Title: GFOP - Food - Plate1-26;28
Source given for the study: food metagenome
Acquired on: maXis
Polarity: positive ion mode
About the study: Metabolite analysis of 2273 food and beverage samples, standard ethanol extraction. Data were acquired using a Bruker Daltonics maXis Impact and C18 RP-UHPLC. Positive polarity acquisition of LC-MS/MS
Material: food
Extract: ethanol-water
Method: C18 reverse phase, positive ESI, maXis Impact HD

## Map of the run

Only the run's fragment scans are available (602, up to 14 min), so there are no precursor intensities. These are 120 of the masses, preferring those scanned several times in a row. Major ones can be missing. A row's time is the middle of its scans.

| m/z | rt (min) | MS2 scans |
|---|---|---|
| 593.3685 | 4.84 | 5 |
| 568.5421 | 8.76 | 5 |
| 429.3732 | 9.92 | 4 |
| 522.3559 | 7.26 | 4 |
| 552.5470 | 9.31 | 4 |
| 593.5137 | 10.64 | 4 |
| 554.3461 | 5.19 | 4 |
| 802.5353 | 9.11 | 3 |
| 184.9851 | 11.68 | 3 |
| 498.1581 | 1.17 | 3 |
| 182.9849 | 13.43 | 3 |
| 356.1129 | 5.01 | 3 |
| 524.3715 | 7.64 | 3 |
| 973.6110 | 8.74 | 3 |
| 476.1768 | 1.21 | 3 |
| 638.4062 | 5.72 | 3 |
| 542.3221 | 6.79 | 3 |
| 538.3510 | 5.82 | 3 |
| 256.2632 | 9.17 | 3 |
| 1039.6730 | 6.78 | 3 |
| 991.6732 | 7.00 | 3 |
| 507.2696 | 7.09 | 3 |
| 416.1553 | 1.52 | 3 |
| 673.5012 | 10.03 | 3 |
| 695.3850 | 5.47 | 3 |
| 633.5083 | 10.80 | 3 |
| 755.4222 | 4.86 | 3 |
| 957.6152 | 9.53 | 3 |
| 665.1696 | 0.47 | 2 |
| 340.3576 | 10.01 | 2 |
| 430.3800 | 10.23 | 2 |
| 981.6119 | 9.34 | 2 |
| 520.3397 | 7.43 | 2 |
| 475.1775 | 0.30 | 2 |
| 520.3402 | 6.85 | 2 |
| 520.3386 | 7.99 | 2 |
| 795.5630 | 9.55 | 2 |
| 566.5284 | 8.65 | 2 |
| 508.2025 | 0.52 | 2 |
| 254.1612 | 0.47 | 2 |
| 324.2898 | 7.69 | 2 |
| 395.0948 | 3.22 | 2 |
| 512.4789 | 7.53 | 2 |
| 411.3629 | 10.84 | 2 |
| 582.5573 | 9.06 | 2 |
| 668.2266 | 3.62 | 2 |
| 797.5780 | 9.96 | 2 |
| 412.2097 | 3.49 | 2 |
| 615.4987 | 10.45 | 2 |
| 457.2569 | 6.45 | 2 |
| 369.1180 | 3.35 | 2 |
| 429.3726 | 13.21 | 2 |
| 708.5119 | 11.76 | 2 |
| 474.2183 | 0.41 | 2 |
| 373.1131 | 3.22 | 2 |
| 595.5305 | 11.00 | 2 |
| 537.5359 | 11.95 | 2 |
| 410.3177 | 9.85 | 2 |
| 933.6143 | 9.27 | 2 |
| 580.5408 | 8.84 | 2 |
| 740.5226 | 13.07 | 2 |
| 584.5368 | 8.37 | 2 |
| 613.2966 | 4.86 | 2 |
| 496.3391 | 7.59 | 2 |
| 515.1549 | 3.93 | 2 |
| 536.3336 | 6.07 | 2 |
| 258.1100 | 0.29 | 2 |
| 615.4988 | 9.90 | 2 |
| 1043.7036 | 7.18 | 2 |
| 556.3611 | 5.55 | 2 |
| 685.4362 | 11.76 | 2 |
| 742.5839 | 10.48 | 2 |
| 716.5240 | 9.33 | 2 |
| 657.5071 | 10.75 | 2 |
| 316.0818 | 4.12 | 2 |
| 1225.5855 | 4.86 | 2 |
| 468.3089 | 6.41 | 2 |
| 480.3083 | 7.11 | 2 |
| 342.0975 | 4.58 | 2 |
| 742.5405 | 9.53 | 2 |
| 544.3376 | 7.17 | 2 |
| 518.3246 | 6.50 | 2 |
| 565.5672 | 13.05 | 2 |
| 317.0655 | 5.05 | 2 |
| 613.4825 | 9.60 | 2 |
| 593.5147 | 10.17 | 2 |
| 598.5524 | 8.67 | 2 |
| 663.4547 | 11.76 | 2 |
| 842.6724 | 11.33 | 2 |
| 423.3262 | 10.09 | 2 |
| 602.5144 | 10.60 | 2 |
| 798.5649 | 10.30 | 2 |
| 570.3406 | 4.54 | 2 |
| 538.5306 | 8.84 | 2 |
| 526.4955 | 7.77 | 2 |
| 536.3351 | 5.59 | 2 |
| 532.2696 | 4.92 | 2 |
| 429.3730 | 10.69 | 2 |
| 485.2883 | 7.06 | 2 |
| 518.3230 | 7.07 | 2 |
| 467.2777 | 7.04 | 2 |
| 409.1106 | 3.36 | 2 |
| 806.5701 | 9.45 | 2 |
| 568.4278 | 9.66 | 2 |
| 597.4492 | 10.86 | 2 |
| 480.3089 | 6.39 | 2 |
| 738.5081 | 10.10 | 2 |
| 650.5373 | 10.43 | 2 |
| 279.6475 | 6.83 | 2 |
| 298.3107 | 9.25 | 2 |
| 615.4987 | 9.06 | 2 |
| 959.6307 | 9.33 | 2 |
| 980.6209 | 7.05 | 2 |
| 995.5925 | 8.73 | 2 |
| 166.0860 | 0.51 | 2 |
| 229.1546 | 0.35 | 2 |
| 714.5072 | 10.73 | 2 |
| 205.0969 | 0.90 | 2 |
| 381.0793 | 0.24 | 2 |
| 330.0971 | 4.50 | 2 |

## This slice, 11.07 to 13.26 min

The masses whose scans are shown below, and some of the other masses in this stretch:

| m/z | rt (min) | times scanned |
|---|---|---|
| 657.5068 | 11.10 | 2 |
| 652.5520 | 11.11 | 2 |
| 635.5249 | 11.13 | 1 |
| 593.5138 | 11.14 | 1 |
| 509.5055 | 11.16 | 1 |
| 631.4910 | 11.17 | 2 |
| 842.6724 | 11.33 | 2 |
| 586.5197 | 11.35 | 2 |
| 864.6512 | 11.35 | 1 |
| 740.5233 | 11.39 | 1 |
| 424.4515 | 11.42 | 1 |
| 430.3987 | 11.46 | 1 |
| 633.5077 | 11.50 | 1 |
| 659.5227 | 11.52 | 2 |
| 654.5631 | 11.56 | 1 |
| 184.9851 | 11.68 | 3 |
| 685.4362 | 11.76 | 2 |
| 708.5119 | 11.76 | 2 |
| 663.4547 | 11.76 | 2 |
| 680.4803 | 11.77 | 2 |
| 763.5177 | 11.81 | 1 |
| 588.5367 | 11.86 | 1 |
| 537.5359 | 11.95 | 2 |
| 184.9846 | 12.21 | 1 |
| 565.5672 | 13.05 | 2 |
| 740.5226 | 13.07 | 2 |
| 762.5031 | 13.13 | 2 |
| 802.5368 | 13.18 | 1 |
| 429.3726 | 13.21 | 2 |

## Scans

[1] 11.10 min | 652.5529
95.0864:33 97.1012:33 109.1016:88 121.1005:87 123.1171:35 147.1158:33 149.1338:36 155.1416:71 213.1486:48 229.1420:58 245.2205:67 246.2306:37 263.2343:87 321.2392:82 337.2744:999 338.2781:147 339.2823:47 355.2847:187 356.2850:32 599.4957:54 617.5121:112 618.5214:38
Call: Best ion formula, uncertain: C39H74NO6+.
Peaks:
109.1016: C8H13+
121.1005: C9H13+
213.1486: C12H21O3+
337.2744: C21H37O3+
355.2847: C21H39O4+
617.5121: C39H69O5+ (loss of H2O + NH3)

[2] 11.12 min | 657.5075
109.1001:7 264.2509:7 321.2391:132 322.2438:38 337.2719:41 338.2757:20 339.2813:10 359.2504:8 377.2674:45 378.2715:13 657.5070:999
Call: Best ion formula, uncertain: C39H70NaO6+. This scan alone may not settle the call.
Peaks:
109.1001: C8H13+
321.2391: C18H34NaO3+
657.5070: C39H70NaO6+ precursor

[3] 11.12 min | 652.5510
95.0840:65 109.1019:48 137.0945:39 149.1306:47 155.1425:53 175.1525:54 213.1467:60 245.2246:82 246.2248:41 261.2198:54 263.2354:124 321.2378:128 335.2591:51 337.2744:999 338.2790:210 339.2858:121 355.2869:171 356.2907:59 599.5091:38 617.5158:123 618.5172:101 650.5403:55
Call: Best ion formula, uncertain: C39H74NO6+.
Peaks:
109.1019: C8H13+
155.1425: C10H19O+
261.2198: C18H29O+
263.2354: C18H31O+
335.2591: C21H35O3+
337.2744: C21H37O3+
355.2869: C24H37NO+•
617.5158: C39H69O5+ (loss of H2O + NH3)

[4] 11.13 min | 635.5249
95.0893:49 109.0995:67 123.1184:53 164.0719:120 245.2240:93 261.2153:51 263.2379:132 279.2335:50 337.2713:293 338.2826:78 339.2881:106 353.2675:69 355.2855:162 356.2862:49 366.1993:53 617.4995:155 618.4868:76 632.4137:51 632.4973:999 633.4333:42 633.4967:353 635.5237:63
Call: Best ion formula, uncertain: C39H71O6+.

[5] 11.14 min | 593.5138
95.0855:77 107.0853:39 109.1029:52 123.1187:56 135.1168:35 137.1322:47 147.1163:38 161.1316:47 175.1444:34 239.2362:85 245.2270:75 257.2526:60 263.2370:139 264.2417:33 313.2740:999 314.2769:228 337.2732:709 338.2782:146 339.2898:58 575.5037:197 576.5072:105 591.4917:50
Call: Best ion formula, uncertain: C37H69O5+.
Peaks:
95.0855: C7H11+
137.1322: C10H17+
161.1316: C12H17+
239.2362: C16H31O+
245.2270: C18H29+
263.2370: C18H31O+
313.2740: C19H37O3+
337.2732: C21H37O3+
339.2898: C21H39O3+
575.5037: C37H67O4+ (loss of H2O)

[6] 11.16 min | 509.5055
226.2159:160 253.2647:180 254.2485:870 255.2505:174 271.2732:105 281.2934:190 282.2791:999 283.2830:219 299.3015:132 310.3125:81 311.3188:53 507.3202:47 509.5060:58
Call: Tentatively N-[2-(tetradecanoylamino)ethyl]hexadecanamide, CCCCCCCCCCCCCCCC(=O)NCCNC(=O)CCCCCCCCCCCCC or a related isomer (C32H64N2O2, [M+H]+).
Peaks:
226.2159: C14H28NO+
253.2647: C16H33N2+
254.2485: C16H32NO+
271.2732: C16H35N2O+
281.2934: C18H37N2+
282.2791: C18H36NO+
509.5060: C32H65N2O2+ precursor

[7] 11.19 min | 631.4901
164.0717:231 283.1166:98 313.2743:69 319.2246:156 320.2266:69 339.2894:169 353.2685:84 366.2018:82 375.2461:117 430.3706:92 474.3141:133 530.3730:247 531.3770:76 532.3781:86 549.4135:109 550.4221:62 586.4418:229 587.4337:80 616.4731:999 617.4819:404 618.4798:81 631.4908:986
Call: Best ion formula, uncertain: C37H68NaO6+.

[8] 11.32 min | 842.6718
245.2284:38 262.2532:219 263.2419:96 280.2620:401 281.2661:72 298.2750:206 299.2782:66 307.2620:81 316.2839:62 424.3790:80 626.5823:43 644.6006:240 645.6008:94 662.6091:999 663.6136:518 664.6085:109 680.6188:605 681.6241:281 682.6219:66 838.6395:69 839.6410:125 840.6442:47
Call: A weak lead: HexCer 42:2;O4, C48H91NO10, [M+H]+.
Peaks:
262.2532: C18H32N+
280.2620: C18H34NO+
298.2750: C18H36NO2+
307.2620: C20H35O2+
316.2839: C18H38NO3+
424.3790: C26H50NO3+
645.6008: C39H81O6+
662.6091: C42H80NO4+
680.6188: C42H82NO5+

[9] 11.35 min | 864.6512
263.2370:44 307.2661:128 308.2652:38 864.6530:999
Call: Comes out with scan 8, and the two masses fit one molecule, C48H91NO10, as [M+H]+ there and [M+Na]+ here. The ion is then C48H91NNaO10+.

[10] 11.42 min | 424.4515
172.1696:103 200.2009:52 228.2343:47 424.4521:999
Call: Ion C28H58NO+, likely [M+H]+ of C28H57NO; structure open.
Peaks:
172.1696: C10H22NO+
200.2009: C12H26NO+
424.4521: C28H58NO+ precursor
Ranked candidates for C28H57NO [M+H]+:
N-octadecyldecanamide, CCCCCCCCCCCCCCCCCCNC(=O)CCCCCCCCC: 40%
N-tetradecyltetradecanamide, CCCCCCCCCCCCCCNC(=O)CCCCCCCCCCCCC: 16%
7,7-dimethyl-N-octadecyloctanamide, CCCCCCCCCCCCCCCCCCNC(=O)CCCCCC(C)(C)C: 12%
N-hexadecyldodecanamide, CCCCCCCCCCCCCCCCNC(=O)CCCCCCCCCCC: 10%
none of these: 22%

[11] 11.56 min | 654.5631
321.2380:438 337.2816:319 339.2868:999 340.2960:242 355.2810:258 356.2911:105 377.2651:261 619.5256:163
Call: Best ion formula, uncertain: C39H76NO6+. Another ion of the same compound would help confirm this.

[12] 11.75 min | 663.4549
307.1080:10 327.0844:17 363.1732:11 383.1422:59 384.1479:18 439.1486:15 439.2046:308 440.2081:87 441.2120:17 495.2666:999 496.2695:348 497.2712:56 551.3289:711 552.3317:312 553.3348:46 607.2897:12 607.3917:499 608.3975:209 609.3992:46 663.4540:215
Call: Neutral formula C42H63O4P ([M+H]+); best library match Tris(2,4-di-tert-butylphenyl)phosphate, SMILES CC(C)(C)c1ccc(OP(=O)(Oc2ccc(C(C)(C)C)cc2C(C)(C)C)Oc2ccc(C(C)(C)C)cc2C(C)(C)C)c(C(C)(C)C)c1. Isomers are not excluded.
Peaks:
383.1422: C22H24O4P+
439.2046: C26H32O4P+
495.2666: C30H40O4P+
551.3289: C34H48O4P+
607.3917: C38H56O4P+ (loss of C4H8)
663.4540: C42H64O4P+ precursor

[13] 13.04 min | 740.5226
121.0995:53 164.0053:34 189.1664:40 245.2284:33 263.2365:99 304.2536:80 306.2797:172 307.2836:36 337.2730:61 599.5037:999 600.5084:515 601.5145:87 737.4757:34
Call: [M+H]+ of PE 36:4, C41H74NO8P (rule-based lipid annotation). Only the total of carbons and double bonds is known.
Peaks:
263.2365: C18H31O+
306.2797: C20H36NO+
337.2730: C21H37O3+
599.5037: C39H67O4+
600.5084: C35H71NO4P+

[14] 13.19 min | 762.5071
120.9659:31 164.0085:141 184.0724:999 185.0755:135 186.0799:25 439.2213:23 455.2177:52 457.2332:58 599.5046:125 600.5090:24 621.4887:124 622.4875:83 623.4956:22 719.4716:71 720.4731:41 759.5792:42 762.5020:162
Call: Elutes with scan 13, and the two masses fit one molecule, C41H74NO8P, as [M+H]+ there and [M+Na]+ here. So this ion is probably C41H74NNaO8P+.
Peaks:
164.0085: C2H8NNaO4P+
599.5046: C39H67O4+
621.4887: C37H68NO4P+•
762.5020: C41H74NNaO8P+ precursor

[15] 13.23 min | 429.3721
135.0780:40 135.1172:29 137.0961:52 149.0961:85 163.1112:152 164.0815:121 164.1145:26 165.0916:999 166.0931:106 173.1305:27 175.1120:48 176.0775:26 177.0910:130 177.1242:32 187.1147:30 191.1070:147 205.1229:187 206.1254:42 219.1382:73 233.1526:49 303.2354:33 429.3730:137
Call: Composition C29H49O2+; not identified further. Likely class: Prenol lipids.
Peaks:
137.0961: C9H13O+
149.0961: C10H13O+
163.1112: C11H15O+
165.0916: C10H13O2+
175.1120: C12H15O+
177.0910: C11H13O2+
191.1070: C12H15O2+
205.1229: C13H17O2+
219.1382: C14H19O2+
233.1526: C15H21O2+
429.3730: C29H49O2+ precursor
Ranked candidates for C29H48O2 [M+H]+:
Cc1c(C)c2c(c(C)c1O)CCC(C)(C=CCC(C)CCCC(C)CCCC(C)C)O2: 26%
none of these: 74%

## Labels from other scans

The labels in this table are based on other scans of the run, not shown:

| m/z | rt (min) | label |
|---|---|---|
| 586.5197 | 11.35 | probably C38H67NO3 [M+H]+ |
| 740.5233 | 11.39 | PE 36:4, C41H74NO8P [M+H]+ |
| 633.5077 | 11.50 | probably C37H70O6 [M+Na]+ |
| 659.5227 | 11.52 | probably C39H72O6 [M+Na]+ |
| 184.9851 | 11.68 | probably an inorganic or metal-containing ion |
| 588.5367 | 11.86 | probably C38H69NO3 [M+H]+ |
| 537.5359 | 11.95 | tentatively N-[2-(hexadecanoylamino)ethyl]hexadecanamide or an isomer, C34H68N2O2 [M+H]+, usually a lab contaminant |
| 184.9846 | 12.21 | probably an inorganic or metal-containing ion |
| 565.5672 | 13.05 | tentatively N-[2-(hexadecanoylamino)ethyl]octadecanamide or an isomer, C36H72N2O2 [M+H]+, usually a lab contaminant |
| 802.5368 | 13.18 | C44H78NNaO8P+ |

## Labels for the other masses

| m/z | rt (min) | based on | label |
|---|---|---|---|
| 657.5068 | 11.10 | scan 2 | tentatively C39H70NaO6+ |
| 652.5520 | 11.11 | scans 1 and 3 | tentatively C39H74NO6+ |
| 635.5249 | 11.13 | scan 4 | tentatively C39H71O6+ |
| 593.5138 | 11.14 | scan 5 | tentatively C37H69O5+ |
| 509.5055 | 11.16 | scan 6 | tentatively N-[2-(tetradecanoylamino)ethyl]hexadecanamide or an isomer, C32H64N2O2 [M+H]+, usually a lab contaminant |
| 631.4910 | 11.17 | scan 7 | tentatively C37H68NaO6+ |
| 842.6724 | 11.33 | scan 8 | tentatively HexCer 42:2;O4, C48H91NO10 [M+H]+ |
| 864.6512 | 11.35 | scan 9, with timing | probably [M+Na]+ of the molecule that gives 842.6724 (tentatively HexCer 42:2;O4) |
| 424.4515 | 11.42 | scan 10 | probably C28H57NO [M+H]+ |
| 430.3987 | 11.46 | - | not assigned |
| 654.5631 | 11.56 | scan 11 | tentatively C39H76NO6+ |
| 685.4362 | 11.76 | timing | probably [M+Na]+ of the molecule that gives 663.4547 (putatively Tris(2,4-di-tert-butylphenyl)phosphate), usually a lab contaminant |
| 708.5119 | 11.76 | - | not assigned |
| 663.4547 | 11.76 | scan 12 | putatively Tris(2,4-di-tert-butylphenyl)phosphate, C42H63O4P [M+H]+, usually a lab contaminant |
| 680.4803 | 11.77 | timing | probably [M+NH4]+ of the molecule that gives 663.4547 (putatively Tris(2,4-di-tert-butylphenyl)phosphate), usually a lab contaminant |
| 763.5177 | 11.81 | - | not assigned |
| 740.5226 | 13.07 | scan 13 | PE 36:4, C41H74NO8P [M+H]+ |
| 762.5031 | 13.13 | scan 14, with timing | probably [M+Na]+ of the molecule that gives 740.5226 (PE 36:4) |
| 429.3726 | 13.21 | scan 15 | C29H49O2+ |

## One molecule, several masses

- At 11.33 min, 2 masses probably come from one molecule, tentatively HexCer 42:2;O4 (C48H91NO10): 842.6724 [M+H]+ and 864.6512 [M+Na]+.
- At 11.76 min, 3 masses probably come from one molecule, putatively Tris(2,4-di-tert-butylphenyl)phosphate (C42H63O4P), usually a lab contaminant: 663.4547 [M+H]+, 685.4362 [M+Na]+ and 680.4803 [M+NH4]+.
- At 13.07 min, 2 masses probably come from one molecule, PE 36:4 (C41H74NO8P): 740.5226 [M+H]+ and 762.5031 [M+Na]+.